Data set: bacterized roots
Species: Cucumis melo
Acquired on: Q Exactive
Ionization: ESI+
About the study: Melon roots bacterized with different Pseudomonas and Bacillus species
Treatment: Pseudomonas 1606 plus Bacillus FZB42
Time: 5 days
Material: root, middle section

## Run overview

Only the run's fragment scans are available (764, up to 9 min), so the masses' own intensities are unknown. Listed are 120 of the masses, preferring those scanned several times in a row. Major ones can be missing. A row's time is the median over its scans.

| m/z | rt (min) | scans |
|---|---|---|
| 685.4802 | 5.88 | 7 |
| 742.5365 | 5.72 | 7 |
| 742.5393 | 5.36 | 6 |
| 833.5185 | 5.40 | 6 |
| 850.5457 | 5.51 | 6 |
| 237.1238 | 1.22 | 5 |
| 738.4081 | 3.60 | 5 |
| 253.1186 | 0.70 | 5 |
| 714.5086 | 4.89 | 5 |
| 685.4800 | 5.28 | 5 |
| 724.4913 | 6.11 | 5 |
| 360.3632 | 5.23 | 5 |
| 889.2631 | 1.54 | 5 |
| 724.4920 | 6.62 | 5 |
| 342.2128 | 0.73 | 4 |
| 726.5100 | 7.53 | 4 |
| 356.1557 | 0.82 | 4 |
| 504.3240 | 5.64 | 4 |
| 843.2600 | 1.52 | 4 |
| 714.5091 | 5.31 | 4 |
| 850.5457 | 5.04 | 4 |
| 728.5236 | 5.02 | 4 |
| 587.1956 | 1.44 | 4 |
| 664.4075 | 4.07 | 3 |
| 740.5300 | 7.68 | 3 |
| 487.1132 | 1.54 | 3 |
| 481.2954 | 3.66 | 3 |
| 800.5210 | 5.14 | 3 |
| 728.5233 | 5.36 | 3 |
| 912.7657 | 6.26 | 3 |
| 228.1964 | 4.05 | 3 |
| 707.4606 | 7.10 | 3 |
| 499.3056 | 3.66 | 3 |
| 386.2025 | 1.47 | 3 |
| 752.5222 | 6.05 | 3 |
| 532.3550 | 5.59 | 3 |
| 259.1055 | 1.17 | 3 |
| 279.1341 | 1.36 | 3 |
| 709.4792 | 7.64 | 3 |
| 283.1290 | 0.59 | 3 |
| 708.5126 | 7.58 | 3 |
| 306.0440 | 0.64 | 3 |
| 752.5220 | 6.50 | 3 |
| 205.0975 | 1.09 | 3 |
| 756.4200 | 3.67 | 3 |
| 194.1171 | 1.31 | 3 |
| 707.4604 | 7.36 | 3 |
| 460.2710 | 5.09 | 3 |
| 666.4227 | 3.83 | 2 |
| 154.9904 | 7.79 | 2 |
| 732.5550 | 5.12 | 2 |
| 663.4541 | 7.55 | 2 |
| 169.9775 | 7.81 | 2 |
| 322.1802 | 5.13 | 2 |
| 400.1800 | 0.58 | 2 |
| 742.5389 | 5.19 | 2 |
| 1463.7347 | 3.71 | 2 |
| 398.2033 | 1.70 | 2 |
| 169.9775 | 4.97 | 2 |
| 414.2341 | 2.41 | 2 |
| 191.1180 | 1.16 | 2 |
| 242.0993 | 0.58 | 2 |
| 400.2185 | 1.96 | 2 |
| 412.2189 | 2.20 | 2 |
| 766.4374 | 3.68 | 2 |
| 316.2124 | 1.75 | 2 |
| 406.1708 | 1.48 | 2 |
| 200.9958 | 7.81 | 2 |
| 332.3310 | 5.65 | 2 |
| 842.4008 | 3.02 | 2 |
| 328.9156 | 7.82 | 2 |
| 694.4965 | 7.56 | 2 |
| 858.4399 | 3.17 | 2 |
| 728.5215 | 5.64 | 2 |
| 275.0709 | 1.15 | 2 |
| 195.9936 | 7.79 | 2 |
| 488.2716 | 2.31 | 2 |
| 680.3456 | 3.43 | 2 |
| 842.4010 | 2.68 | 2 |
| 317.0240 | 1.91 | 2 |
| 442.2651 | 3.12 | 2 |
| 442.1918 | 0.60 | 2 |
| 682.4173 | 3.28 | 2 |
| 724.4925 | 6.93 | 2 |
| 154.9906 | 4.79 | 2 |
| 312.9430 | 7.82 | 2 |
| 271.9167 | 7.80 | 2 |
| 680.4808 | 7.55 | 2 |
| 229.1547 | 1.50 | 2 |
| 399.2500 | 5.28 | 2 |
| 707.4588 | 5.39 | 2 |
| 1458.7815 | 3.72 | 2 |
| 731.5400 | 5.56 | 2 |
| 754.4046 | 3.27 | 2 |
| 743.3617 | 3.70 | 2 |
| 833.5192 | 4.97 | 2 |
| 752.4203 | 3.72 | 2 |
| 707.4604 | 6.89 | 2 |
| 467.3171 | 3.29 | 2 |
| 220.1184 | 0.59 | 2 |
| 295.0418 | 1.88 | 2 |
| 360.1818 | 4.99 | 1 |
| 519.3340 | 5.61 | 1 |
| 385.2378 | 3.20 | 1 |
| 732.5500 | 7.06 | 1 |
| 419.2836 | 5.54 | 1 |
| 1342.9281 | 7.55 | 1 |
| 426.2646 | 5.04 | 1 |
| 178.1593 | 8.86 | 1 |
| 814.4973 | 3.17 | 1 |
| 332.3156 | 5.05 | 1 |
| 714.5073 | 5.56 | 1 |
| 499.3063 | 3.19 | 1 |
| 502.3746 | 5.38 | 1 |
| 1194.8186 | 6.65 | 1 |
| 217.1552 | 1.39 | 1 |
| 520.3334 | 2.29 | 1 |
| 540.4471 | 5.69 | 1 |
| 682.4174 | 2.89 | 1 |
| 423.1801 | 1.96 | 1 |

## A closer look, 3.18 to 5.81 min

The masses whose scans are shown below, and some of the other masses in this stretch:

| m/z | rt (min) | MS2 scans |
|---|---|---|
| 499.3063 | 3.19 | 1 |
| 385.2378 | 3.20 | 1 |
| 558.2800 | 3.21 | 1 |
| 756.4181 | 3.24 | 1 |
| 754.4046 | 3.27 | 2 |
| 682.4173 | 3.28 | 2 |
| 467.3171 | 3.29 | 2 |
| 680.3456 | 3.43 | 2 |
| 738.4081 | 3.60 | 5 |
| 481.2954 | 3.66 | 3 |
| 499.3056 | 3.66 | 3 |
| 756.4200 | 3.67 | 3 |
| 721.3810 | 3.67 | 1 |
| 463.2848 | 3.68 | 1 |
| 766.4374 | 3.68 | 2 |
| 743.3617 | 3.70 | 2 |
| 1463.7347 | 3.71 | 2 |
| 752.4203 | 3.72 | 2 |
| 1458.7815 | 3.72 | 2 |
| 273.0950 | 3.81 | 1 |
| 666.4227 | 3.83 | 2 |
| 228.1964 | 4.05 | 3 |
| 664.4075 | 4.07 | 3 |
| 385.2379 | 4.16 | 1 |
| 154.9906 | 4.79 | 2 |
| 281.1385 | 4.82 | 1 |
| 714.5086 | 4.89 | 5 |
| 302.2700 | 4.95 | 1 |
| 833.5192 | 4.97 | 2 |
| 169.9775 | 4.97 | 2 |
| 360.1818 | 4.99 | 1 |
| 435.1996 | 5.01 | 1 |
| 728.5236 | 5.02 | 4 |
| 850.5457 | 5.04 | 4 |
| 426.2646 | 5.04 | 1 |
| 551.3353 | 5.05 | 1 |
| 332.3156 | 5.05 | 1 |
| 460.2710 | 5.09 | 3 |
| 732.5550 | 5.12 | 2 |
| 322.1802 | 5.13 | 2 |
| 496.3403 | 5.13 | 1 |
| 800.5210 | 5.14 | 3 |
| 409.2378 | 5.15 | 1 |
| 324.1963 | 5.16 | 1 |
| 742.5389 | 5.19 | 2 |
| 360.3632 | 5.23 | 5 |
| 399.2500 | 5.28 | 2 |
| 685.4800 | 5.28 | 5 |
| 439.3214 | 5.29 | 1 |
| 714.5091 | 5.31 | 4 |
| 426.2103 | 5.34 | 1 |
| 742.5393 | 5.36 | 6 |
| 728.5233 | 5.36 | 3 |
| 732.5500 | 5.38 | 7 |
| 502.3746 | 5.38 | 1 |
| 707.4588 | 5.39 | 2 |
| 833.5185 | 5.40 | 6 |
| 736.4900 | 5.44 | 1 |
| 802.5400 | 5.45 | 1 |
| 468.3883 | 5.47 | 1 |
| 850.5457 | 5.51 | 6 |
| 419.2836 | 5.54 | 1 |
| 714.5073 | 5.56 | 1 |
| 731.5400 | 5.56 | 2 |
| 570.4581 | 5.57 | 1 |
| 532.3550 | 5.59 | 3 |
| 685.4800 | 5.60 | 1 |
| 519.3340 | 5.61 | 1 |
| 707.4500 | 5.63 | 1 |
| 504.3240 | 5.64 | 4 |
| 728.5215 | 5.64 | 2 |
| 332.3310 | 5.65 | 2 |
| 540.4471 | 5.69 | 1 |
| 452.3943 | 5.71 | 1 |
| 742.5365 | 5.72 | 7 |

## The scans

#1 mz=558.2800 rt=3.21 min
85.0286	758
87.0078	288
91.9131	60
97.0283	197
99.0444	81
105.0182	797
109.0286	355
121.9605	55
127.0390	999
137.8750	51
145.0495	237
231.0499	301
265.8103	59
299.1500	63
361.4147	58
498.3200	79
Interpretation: Small ions: 127.0390 C6H7O3+, 109.0286 C6H5O2+, 105.0182 C3H5O4+, 99.0444 C5H7O2+, 97.0283 C5H5O2+, 87.0078 C3H3O3+, 85.0286 C4H5O2+. No formula scored well. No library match.

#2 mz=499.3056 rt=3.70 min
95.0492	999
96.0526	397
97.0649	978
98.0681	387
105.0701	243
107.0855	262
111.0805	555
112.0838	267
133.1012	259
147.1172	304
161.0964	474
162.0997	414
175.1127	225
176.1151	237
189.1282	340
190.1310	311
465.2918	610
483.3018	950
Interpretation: C30H43O6+; most likely C30H42O6 as [M+H]+. No structure assigned. Confidence 0.77. Class: Steroids and steroid derivatives.
Possible structures for C30H42O6 [M+H]+ (probability):
  C=C(C)C=CC(=O)C(C)(O)C1C(O)CC2(C)C3CC=C4C(CC(O)C(=O)C4(C)C)C3(C)C(=O)CC12C 0.14
  none of these 0.86
Peak formulas, by exact mass:
  95.0492 C6H7O+
  97.0649 C6H9O+
  105.0701 C8H9+
  107.0855 C8H11+
  111.0805 C7H11O+
  133.1012 C10H13+
  147.1172 C11H15+
  161.0964 C11H13O+
  175.1127 C12H15O+
  189.1282 C13H17O+

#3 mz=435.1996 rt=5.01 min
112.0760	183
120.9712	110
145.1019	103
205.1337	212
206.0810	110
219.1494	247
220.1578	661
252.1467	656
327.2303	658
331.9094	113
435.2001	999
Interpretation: Small ions: 145.1019 C11H13+, 112.0760 C6H10NO+. No formula scored well. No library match.

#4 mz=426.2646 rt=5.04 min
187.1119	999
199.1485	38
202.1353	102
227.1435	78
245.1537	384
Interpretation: Ion formula C26H36NO4+; adduct and structure open. Confidence 0.99.
Peak formulas, by exact mass:
  187.1119 C13H15O+
  202.1353 C14H18O+•
  227.1435 C16H19O+ loss of C10H17NO3
  245.1537 C16H21O2+ loss of C10H15NO2

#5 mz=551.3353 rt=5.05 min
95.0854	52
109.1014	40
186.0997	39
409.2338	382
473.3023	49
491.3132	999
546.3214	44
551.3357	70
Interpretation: C32H48NaO6+; most likely C32H48O6 as [M+Na]+. No structure assigned. Confidence 0.96.
Peak formulas, by exact mass:
  95.0854 C7H11+
  109.1014 C8H13+
  409.2338 C24H34NaO4+ loss of C8H14O2
  473.3023 C30H42NaO3+ loss of C2H6O3
  491.3132 C30H44NaO4+ loss of C2H4O2
  551.3357 C32H48NaO6+ precursor

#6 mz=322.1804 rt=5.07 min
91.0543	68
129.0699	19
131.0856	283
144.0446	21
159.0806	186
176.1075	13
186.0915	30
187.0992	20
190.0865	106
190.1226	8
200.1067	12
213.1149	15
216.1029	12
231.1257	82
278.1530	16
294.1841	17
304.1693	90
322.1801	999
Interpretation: C21H24NO2+; most likely C21H23NO2 as [M+H]+. No structure assigned. Confidence 1.00.
Peak formulas, by exact mass:
  91.0543 C7H7+
  129.0699 C10H9+ loss of C11H15NO2
  131.0856 C10H11+ loss of C11H13NO2
  144.0446 C9H6NO+ loss of C12H18O
  159.0806 C11H11O+ loss of C10H13NO
  176.1075 C11H14NO+ loss of C10H10O
  186.0915 C12H12NO+ loss of C9H12O
  190.0865 C11H12NO2+ loss of C10H12
  200.1067 C13H14NO+ loss of C8H10O
  216.1029 C13H14NO2+ loss of C8H10
  231.1257 C14H17NO2+•
  278.1530 C19H20NO+ loss of C2H4O
  304.1693 C21H22NO+ loss of H2O
  322.1801 C21H24NO2+ precursor

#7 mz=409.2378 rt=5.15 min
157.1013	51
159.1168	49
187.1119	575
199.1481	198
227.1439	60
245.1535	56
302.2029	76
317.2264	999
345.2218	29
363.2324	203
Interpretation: Ion formula C26H33O4+; adduct and structure open. Confidence 0.98.
Peak formulas, by exact mass:
  157.1013 C12H13+
  159.1168 C12H15+
  187.1119 C13H15O+
  199.1481 C15H19+
  227.1439 C16H19O+ loss of C10H14O3
  245.1535 C16H21O2+ loss of C10H12O2
  317.2264 C24H29+ loss of C2H4O4
  363.2324 C25H31O2+ loss of CH2O2

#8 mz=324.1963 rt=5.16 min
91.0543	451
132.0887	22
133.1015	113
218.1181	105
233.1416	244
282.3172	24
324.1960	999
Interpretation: Ion formula C21H26NO2+; adduct and structure open. Confidence 1.00. Class: Oxazinanes.
Peak formulas, by exact mass:
  91.0543 C7H7+
  133.1015 C10H13+ loss of C11H13NO2
  218.1181 C13H16NO2+ loss of C8H10
  233.1416 C14H19NO2+•
  324.1960 C21H26NO2+ precursor

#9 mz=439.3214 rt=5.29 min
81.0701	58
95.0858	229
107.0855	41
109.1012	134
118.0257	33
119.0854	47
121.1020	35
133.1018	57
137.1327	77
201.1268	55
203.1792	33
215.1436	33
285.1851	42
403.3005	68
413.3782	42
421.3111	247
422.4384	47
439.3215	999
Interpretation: Ion formula C29H43O3+; adduct and structure open. Confidence 1.00.
Peak formulas, by exact mass:
  81.0701 C6H9+
  95.0858 C7H11+
  107.0855 C8H11+
  109.1012 C8H13+
  119.0854 C9H11+
  121.1020 C9H13+
  133.1018 C10H13+
  137.1327 C10H17+
  201.1268 C14H17O+
  203.1792 C15H23+
  215.1436 C15H19O+
  285.1851 C19H25O2+ loss of C10H18O
  403.3005 C29H39O+ loss of 2 H2O
  421.3111 C29H41O2+ loss of H2O
  439.3215 C29H43O3+ precursor

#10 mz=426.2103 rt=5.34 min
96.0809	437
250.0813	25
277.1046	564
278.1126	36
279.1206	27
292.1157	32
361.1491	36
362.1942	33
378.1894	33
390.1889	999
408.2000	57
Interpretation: Ion formula probably C25H32NO3S+. Another ion of the same compound would help confirm this. Confidence 0.72.
Peak formulas, by exact mass:
  96.0809 C6H10N+
  277.1046 C19H17S+ loss of C6H15NO3
  390.1889 C25H28NOS+ loss of 2 H2O
  408.2000 C25H30NO2S+ loss of H2O

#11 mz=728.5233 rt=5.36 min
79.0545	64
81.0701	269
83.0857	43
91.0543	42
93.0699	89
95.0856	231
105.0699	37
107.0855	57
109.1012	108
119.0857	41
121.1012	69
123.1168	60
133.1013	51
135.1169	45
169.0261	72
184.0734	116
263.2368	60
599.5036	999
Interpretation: Ion formula probably C40H75NO8P+. Confidence 0.85.
Peak formulas, by exact mass:
  79.0545 C6H7+
  81.0701 C6H9+
  83.0857 C6H11+
  91.0543 C7H7+
  93.0699 C7H9+
  95.0856 C7H11+
  107.0855 C8H11+
  109.1012 C8H13+
  119.0857 C9H11+
  121.1012 C9H13+
  123.1168 C9H15+
  133.1013 C10H13+
  135.1169 C10H15+
  169.0261 C4H10O5P+
  184.0734 C5H15NO4P+
  263.2368 C18H31O+
  599.5036 C39H67O4+

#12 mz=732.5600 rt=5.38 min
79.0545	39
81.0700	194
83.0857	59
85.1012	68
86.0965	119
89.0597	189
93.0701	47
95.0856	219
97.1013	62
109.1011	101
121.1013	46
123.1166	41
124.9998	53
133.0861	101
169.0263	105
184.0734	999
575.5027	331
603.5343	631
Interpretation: Small ions: 133.0861 C6H13O3+, 109.1011 C8H13+, 97.1013 C7H13+, 95.0856 C7H11+, 89.0597 C4H9O2+, 86.0965 C5H12N+, 85.1012 C6H13+, 83.0857 C6H11+, 81.0700 C6H9+. No formula scored well. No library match.

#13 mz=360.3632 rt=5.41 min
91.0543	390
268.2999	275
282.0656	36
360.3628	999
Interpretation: Tentatively Cetalkonium, CCCCCCCCCCCCCCCC[N+](C)(C)Cc1ccccc1 or a related isomer (C25H46N, [M]+). Confidence 0.63.
Peak formulas, by exact mass:
  91.0543 C7H7+
  268.2999 C18H38N+ loss of C7H8
  360.3628 C25H46N+ precursor

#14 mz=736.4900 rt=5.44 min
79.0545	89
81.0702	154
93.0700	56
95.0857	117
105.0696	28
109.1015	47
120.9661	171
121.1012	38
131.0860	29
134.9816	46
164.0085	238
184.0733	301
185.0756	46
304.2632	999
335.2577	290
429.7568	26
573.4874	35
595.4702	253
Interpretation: Ion formula C39H72NNaO8P+; adduct and structure open. Confidence 0.98. Class: Glycerophospholipids. Another ion of the same compound would help confirm this.
Peak formulas, by exact mass:
  79.0545 C6H7+
  81.0702 C6H9+
  93.0700 C7H9+
  95.0857 C7H11+
  109.1015 C8H13+
  134.9816 CH5NaO4P+
  164.0085 C2H8NNaO4P+
  304.2632 C20H34NO+
  335.2577 C21H35O3+

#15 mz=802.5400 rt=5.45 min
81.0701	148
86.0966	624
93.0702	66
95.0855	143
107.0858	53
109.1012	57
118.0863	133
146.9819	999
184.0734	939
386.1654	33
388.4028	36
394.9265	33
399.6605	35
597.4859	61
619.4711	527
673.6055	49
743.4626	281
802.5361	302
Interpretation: Ion formula C44H78NNaO8P+; adduct and structure open. Confidence 0.97.
Peak formulas, by exact mass:
  81.0701 C6H9+
  86.0966 C5H12N+
  93.0702 C7H9+
  95.0855 C7H11+
  107.0858 C8H11+
  109.1012 C8H13+
  118.0863 C5H12NO2+
  146.9819 C2H5NaO4P+
  743.4626 C41H69NaO8P+ loss of C3H9N
  802.5361 C44H78NNaO8P+ precursor

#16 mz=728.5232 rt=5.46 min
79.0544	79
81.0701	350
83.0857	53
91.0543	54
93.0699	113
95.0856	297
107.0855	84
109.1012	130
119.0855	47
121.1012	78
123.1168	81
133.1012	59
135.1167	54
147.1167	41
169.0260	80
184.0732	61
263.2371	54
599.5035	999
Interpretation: Ion formula probably C40H75NO8P+. Confidence 0.85. Class: Glycerophospholipids.
Peak formulas, by exact mass:
  79.0544 C6H7+
  81.0701 C6H9+
  83.0857 C6H11+
  91.0543 C7H7+
  93.0699 C7H9+
  95.0856 C7H11+
  107.0855 C8H11+
  109.1012 C8H13+
  119.0855 C9H11+
  121.1012 C9H13+
  123.1168 C9H15+
  133.1012 C10H13+
  135.1167 C10H15+
  147.1167 C11H15+
  169.0260 C4H10O5P+
  184.0732 C5H15NO4P+
  263.2371 C18H31O+
  599.5035 C39H67O4+

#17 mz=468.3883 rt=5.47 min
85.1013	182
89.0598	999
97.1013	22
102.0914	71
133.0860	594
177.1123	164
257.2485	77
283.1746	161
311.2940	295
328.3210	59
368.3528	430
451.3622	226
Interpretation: Ion formula C24H54NO7+; adduct and structure open. Confidence 0.98. Class: Organooxygen compounds.
Peak formulas, by exact mass:
  85.1013 C6H13+
  257.2485 C16H33O2+
  283.1746 C12H27O7+ loss of C12H27N
  368.3528 C23H46NO2+
  451.3622 C24H51O7+ loss of NH3

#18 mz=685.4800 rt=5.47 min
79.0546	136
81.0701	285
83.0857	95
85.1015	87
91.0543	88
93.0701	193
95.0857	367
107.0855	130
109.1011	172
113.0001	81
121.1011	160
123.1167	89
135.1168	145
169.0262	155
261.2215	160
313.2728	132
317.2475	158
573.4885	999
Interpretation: Tentatively CCC=CCC=CCC=CCCCCCCCC(=O)OC(COC(=O)CCCCCCCCCCCCCCC)COP(=O)(O)OC or a related isomer (C38H69O8P, [M+H]+). Confidence 0.56.
Peak formulas, by exact mass:
  79.0546 C6H7+
  81.0701 C6H9+
  83.0857 C6H11+
  85.1015 C6H13+
  91.0543 C7H7+
  93.0701 C7H9+
  95.0857 C7H11+
  107.0855 C8H11+
  109.1011 C8H13+
  113.0001 CH6O4P+
  121.1011 C9H13+
  123.1167 C9H15+
  135.1168 C10H15+
  169.0262 C4H10O5P+
  261.2215 C18H29O+
  313.2728 C19H37O3+
  317.2475 C21H33O2+
  573.4885 C37H65O4+ loss of CH5O4P

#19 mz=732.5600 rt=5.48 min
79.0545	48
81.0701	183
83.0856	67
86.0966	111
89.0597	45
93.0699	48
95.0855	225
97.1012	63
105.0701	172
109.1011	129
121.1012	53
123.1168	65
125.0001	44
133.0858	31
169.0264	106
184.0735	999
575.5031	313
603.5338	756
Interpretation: Small ions: 123.1168 C9H15+, 121.1012 C9H13+, 109.1011 C8H13+, 105.0701 C8H9+, 97.1012 C7H13+, 95.0855 C7H11+, 86.0966 C5H12N+, 83.0856 C6H11+, 81.0701 C6H9+. No formula scored well. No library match.

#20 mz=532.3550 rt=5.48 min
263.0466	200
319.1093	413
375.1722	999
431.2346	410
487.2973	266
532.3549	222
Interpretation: Ion formula probably C31H48NO6+. The selected precursor is its M+2 isotope peak.

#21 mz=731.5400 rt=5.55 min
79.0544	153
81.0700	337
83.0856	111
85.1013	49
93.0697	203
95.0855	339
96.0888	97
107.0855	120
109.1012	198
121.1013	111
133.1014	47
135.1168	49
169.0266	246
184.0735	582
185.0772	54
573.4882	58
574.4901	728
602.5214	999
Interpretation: Ion formula probably C40H77NO8P+. The selected precursor is its M+1 isotope peak. Confidence 0.70.

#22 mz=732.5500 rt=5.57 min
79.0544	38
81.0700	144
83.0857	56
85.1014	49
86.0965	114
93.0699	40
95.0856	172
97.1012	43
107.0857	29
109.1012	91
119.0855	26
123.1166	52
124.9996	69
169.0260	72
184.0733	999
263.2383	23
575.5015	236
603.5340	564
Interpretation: Small ions: 123.1166 C9H15+, 109.1012 C8H13+, 95.0856 C7H11+, 86.0965 C5H12N+, 83.0857 C6H11+, 81.0700 C6H9+. No formula scored well. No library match.

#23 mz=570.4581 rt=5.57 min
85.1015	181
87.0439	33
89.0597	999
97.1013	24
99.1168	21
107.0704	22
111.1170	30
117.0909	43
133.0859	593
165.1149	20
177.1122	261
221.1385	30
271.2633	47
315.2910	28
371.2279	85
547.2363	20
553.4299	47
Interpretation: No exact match. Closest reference: Polidocanol, CCCCCCCCCCCCOCCOCCOCCOCCOCCOCCOCCOCCOCCO ([M+NH4]+ 600.4681), shifted by -30.0106 (-CH2O). Ion C29H64NO9+, neutral C29H60O9. The formula is firmer than the structure.
Peak formulas, by exact mass:
  85.1015 C6H13+
  87.0439 C4H7O2+
  89.0597 C4H9O2+
  97.1013 C7H13+
  99.1168 C7H15+
  107.0704 C4H11O3+
  111.1170 C8H15+
  117.0909 C6H13O2+
  133.0859 C6H13O3+
  177.1122 C8H17O4+
  221.1385 C10H21O5+
  271.2633 C17H35O2+
  371.2279 C16H35O9+ loss of C13H29N
  553.4299 C29H61O9+ loss of NH3

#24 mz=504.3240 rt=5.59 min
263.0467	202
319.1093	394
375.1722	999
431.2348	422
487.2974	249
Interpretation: Tentatively CC(C)(C)c1cc2c(c(C(C)(C)C)c1)OP(=O)(O)Oc1c(cc(C(C)(C)C)cc1C(C)(C)C)C2 (C29H43O4P, [M+NH4]+). Confidence 0.63.
Possible structures for C29H43O4P [M+NH4]+ (probability):
  CC(C)(C)c1cc2c(c(C(C)(C)C)c1)OP(=O)(O)Oc1c(cc(C(C)(C)C)cc1C(C)(C)C)C2 0.63
  none of these 0.37
Peak formulas, by exact mass:
  263.0467 C13H12O4P+
  319.1093 C17H20O4P+ loss of C12H27N
  375.1722 C21H28O4P+ loss of C8H19N
  431.2348 C25H36O4P+ loss of C4H11N
  487.2974 C29H44O4P+ loss of NH3

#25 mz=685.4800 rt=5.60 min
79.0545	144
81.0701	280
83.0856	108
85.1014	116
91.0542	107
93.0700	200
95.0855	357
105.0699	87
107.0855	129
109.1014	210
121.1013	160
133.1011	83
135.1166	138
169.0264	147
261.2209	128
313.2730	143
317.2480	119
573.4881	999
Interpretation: Tentatively CCC=CCC=CCC=CCCCCCCCC(=O)OC(COC(=O)CCCCCCCCCCCCCCC)COP(=O)(O)OC or a related isomer (C38H69O8P, [M+H]+). Confidence 0.56.
Peak formulas, by exact mass:
  79.0545 C6H7+
  81.0701 C6H9+
  83.0856 C6H11+
  85.1014 C6H13+
  91.0542 C7H7+
  93.0700 C7H9+
  95.0855 C7H11+
  105.0699 C8H9+
  107.0855 C8H11+
  109.1014 C8H13+
  121.1013 C9H13+
  133.1011 C10H13+
  135.1166 C10H15+
  169.0264 C4H10O5P+
  261.2209 C18H29O+
  313.2730 C19H37O3+
  317.2480 C21H33O2+
  573.4881 C37H65O4+ loss of CH5O4P

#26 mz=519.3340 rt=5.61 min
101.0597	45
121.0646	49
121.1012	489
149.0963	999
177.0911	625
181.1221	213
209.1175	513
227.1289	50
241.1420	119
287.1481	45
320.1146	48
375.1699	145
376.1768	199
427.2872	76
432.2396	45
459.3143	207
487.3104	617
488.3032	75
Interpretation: Small ions: 149.0963 C10H13O+, 121.1012 C9H13+. No formula scored well. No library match.

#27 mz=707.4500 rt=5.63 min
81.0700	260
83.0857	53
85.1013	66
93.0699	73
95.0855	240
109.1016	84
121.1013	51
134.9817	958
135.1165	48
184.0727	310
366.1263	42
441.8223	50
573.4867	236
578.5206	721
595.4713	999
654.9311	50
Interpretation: Small ions: 121.1013 C9H13+, 109.1016 C8H13+, 95.0855 C7H11+, 93.0699 C7H9+, 85.1013 C6H13+, 83.0857 C6H11+, 81.0700 C6H9+. No formula scored well. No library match.

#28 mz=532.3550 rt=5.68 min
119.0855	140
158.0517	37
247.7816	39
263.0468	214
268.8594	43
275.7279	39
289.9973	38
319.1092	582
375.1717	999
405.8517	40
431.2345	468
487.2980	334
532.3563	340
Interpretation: Mass differences fit C2H7N to 487.2980. Small ions: 119.0855 C9H11+. Ranked ion formulas (unconfirmed): C31H51NO4P+, score 0.33. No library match.

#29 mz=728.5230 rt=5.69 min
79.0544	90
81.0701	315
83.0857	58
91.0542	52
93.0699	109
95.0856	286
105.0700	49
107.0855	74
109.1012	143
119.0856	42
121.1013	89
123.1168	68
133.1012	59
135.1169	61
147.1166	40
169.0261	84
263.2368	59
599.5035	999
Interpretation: Likely CCCCCC=CCC=CCCCCCCCC(=O)OCC(COP(=O)(O)OC)OC(=O)CCCCCCCC=CCC=CCCCCC or a close isomer (C40H71O8P, [M+NH4]+). Confidence 0.74.
Peak formulas, by exact mass:
  79.0544 C6H7+
  81.0701 C6H9+
  83.0857 C6H11+
  91.0542 C7H7+
  93.0699 C7H9+
  95.0856 C7H11+
  105.0700 C8H9+
  107.0855 C8H11+
  109.1012 C8H13+
  119.0856 C9H11+
  121.1013 C9H13+
  123.1168 C9H15+
  133.1012 C10H13+
  135.1169 C10H15+
  169.0261 C4H10O5P+
  263.2368 C18H31O+
  599.5035 C39H67O4+

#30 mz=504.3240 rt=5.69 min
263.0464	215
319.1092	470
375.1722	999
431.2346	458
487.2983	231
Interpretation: Tentatively CC(C)(C)c1cc2c(c(C(C)(C)C)c1)OP(=O)(O)Oc1c(cc(C(C)(C)C)cc1C(C)(C)C)C2 (C29H43O4P, [M+NH4]+). Confidence 0.63.
Possible structures for C29H43O4P [M+NH4]+ (probability):
  CC(C)(C)c1cc2c(c(C(C)(C)C)c1)OP(=O)(O)Oc1c(cc(C(C)(C)C)cc1C(C)(C)C)C2 0.63
  none of these 0.37
Peak formulas, by exact mass:
  263.0464 C13H12O4P+
  319.1092 C17H20O4P+ loss of C12H27N
  375.1722 C21H28O4P+ loss of C8H19N
  431.2346 C25H36O4P+ loss of C4H11N
  487.2983 C29H44O4P+ loss of NH3

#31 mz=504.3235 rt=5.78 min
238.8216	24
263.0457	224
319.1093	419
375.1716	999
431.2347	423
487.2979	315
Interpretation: Tentatively CC(C)(C)c1cc2c(c(C(C)(C)C)c1)OP(=O)(O)Oc1c(cc(C(C)(C)C)cc1C(C)(C)C)C2 (C29H43O4P, [M+NH4]+). Confidence 0.63.
Possible structures for C29H43O4P [M+NH4]+ (probability):
  CC(C)(C)c1cc2c(c(C(C)(C)C)c1)OP(=O)(O)Oc1c(cc(C(C)(C)C)cc1C(C)(C)C)C2 0.63
  none of these 0.37
Peak formulas, by exact mass:
  319.1093 C17H20O4P+ loss of C12H27N
  375.1716 C21H28O4P+ loss of C8H19N
  431.2347 C25H36O4P+ loss of C4H11N
  487.2979 C29H44O4P+ loss of NH3

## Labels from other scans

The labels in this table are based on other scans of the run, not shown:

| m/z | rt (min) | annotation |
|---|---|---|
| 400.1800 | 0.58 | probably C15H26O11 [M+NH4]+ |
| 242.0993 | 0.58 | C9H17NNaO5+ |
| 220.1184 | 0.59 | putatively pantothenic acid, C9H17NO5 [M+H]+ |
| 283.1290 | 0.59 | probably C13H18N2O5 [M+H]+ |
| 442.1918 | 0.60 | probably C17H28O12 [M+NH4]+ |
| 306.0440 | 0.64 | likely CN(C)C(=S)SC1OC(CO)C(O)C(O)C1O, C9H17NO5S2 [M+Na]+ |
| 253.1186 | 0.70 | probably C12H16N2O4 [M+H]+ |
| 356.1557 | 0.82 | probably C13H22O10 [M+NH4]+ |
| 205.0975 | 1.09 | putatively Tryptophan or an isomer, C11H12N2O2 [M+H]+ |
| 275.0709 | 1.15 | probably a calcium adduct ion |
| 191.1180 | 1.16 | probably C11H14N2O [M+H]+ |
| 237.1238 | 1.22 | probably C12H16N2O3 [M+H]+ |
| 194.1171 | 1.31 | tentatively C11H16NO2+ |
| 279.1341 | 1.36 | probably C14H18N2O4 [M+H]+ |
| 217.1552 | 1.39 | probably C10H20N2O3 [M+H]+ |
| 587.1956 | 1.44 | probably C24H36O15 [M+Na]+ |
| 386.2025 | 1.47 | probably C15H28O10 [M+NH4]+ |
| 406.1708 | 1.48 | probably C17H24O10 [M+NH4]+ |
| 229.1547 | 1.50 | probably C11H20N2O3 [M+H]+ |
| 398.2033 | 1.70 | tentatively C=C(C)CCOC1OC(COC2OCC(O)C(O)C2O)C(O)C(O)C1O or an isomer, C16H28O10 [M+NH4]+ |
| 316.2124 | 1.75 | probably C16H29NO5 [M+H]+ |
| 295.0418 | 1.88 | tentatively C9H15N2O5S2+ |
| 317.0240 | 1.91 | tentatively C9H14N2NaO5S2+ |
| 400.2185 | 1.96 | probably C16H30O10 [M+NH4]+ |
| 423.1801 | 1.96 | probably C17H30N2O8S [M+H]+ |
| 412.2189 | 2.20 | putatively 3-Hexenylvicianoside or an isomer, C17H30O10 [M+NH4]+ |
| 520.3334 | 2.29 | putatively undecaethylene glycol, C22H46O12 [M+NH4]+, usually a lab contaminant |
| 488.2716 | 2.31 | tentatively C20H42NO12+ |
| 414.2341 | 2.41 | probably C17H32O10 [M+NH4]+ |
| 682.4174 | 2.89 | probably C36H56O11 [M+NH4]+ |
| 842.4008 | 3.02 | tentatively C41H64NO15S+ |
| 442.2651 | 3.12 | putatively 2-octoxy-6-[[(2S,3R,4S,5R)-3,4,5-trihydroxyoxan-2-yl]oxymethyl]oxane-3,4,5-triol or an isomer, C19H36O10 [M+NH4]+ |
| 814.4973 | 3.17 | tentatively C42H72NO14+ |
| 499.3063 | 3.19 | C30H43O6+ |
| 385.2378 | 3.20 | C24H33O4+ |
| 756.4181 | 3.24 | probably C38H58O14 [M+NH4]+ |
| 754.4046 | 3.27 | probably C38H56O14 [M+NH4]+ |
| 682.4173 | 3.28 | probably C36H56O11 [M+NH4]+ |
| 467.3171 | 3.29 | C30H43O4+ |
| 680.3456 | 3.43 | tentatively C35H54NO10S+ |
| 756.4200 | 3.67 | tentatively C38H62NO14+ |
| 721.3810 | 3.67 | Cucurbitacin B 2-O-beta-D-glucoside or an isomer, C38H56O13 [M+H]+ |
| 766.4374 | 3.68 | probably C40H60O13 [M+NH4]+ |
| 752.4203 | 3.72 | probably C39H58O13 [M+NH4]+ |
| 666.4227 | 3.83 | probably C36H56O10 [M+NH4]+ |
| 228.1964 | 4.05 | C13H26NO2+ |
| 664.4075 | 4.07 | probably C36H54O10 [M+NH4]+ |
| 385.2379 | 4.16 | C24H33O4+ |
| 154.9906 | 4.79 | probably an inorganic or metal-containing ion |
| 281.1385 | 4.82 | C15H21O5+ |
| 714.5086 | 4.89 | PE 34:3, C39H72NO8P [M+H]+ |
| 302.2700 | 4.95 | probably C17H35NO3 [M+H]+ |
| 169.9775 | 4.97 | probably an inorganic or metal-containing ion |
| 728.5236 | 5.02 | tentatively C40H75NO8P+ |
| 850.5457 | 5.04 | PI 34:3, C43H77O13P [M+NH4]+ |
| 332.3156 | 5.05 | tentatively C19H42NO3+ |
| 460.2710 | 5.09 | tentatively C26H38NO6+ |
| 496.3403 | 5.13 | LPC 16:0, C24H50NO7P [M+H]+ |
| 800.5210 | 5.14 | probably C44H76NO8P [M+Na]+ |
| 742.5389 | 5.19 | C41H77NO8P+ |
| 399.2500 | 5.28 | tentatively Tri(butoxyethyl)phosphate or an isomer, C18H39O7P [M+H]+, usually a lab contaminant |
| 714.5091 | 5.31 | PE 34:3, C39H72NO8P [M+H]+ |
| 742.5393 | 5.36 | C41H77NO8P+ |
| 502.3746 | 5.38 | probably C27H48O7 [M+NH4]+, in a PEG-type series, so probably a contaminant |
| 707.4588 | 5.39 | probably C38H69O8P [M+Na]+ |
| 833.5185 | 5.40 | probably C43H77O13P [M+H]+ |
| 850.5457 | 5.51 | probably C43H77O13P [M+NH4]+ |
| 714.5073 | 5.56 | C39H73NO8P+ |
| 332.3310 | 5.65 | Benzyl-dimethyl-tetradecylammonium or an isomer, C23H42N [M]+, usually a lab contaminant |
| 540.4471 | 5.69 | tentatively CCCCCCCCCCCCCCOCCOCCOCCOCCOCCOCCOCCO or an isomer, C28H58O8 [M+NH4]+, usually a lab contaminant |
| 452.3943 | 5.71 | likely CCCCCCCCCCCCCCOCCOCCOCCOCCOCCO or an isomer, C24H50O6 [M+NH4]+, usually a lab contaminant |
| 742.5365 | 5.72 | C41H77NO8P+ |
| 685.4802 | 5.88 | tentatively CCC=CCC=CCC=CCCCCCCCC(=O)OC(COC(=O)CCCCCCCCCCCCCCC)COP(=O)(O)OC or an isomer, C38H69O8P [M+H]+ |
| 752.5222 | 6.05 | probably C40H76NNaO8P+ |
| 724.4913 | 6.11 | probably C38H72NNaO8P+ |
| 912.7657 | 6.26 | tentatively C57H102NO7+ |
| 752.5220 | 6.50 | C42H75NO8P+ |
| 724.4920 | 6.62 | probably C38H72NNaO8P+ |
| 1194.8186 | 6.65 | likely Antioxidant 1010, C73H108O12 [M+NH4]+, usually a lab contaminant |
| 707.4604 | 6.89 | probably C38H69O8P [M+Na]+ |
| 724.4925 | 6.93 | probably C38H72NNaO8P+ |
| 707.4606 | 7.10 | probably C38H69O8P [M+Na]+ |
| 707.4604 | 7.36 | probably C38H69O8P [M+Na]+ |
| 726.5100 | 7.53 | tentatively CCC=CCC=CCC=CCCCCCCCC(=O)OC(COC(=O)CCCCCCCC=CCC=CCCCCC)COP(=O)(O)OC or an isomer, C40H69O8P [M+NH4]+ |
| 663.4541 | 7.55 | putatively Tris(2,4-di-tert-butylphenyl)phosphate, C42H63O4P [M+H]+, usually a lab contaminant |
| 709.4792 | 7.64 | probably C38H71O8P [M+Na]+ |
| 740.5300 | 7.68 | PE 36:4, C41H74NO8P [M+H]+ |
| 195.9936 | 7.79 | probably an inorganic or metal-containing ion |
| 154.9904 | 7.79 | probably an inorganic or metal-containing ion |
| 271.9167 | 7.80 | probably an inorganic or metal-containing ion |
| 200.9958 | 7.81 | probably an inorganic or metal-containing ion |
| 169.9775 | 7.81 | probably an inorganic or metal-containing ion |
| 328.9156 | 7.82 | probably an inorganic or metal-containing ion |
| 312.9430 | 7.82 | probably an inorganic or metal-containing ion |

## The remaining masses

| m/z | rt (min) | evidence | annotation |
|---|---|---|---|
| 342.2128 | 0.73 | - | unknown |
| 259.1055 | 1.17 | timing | probably [M+Na]+ of the molecule that gives 237.1238 (C12H16N2O3) |
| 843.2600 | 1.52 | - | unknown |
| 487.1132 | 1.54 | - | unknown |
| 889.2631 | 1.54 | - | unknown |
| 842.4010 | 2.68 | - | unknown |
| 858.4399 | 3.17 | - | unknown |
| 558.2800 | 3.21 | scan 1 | unknown |
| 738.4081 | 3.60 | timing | probably [M+NH4]+ of the molecule that gives 721.3810 (Cucurbitacin B 2-O-beta-D-glucoside or an isomer) |
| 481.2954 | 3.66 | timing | probably [M+H-H2O]+ of the molecule that gives 499.3056 (C30H42O6) |
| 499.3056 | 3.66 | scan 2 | probably C30H42O6 [M+H]+ |
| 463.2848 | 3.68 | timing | probably [M+H-2H2O]+ of the molecule that gives 499.3056 (C30H42O6) |
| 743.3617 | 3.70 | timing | probably [M+Na]+ of the molecule that gives 721.3810 (Cucurbitacin B 2-O-beta-D-glucoside or an isomer) |
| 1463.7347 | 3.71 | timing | probably [2M+Na]+ of the molecule that gives 721.3810 (Cucurbitacin B 2-O-beta-D-glucoside or an isomer) |
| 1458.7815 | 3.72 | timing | probably [2M+NH4]+ of the molecule that gives 721.3810 (Cucurbitacin B 2-O-beta-D-glucoside or an isomer) |
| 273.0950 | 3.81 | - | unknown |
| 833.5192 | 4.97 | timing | probably [M+H]+ of the molecule that gives 850.5457 (PI 34:3) |
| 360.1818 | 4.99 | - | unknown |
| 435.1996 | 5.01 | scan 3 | unknown |
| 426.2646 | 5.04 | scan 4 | C26H36NO4+ |
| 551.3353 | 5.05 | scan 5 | probably C32H48O6 [M+Na]+ |
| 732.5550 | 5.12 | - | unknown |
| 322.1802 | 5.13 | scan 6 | probably C21H23NO2 [M+H]+ |
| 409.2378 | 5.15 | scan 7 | C26H33O4+ |
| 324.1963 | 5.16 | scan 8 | C21H26NO2+ |
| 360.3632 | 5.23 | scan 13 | tentatively Cetalkonium or an isomer, C25H46N [M]+, usually a lab contaminant |
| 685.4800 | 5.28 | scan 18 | tentatively CCC=CCC=CCC=CCCCCCCCC(=O)OC(COC(=O)CCCCCCCCCCCCCCC)COP(=O)(O)OC or an isomer, C38H69O8P [M+H]+ |
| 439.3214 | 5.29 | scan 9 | C29H43O3+ |
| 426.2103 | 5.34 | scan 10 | tentatively C25H32NO3S+ |
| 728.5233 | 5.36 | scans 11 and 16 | tentatively C40H75NO8P+ |
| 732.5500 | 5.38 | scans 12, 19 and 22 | unknown |
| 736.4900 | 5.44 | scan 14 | probably C39H72NNaO8P+ |
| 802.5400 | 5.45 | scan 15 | C44H78NNaO8P+ |
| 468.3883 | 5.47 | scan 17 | C24H54NO7+ |
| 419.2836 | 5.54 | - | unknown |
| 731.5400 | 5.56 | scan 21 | perhaps an isotope peak of C40H77NO8P+ |
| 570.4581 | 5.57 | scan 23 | probably C29H60O9 [M+NH4]+ |
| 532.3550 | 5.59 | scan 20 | perhaps an isotope peak of C31H48NO6+ |
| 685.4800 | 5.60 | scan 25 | tentatively CCC=CCC=CCC=CCCCCCCCC(=O)OC(COC(=O)CCCCCCCCCCCCCCC)COP(=O)(O)OC or an isomer, C38H69O8P [M+H]+ |
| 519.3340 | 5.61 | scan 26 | unknown |
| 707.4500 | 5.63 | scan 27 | unknown |
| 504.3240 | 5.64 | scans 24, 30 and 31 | tentatively CC(C)(C)c1cc2c(c(C(C)(C)C)c1)OP(=O)(O)Oc1c(cc(C(C)(C)C)cc1C(C)(C)C)C2, C29H43O4P [M+NH4]+, usually a lab contaminant |
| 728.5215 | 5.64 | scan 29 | likely CCCCCC=CCC=CCCCCCCCC(=O)OCC(COP(=O)(O)OC)OC(=O)CCCCCCCC=CCC=CCCCCC or an isomer, C40H71O8P [M+NH4]+ |
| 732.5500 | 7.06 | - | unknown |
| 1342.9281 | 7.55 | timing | probably [2M+NH4]+ of the molecule that gives 663.4541 (putatively Tris(2,4-di-tert-butylphenyl)phosphate), usually a lab contaminant |
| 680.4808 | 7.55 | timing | probably [M+NH4]+ of the molecule that gives 663.4541 (putatively Tris(2,4-di-tert-butylphenyl)phosphate), usually a lab contaminant |
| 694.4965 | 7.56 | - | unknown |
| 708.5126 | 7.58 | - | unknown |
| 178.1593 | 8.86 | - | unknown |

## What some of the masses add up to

- At 1.22 min, 2 masses probably come from one molecule, C12H16N2O3: 237.1238 [M+H]+ and 259.1055 [M+Na]+.
- At 3.66 min, 3 masses probably come from one molecule, C30H42O6: 499.3056 [M+H]+, 481.2954 [M+H-H2O]+ and 463.2848 [M+H-2H2O]+.
- At 3.67 min, 5 masses probably come from one molecule, Cucurbitacin B 2-O-beta-D-glucoside or an isomer (C38H56O13): 721.3810 [M+H]+, 743.3617 [M+Na]+, 738.4081 [M+NH4]+, 1463.7347 [2M+Na]+ and 1458.7815 [2M+NH4]+.
- At 5.04 min, 2 masses probably come from one molecule, PI 34:3 (C43H77O13P): 850.5457 [M+NH4]+ and 833.5192 [M+H]+.
- At 7.55 min, 3 masses probably come from one molecule, putatively Tris(2,4-di-tert-butylphenyl)phosphate (C42H63O4P), usually a lab contaminant: 663.4541 [M+H]+, 680.4808 [M+NH4]+ and 1342.9281 [2M+NH4]+.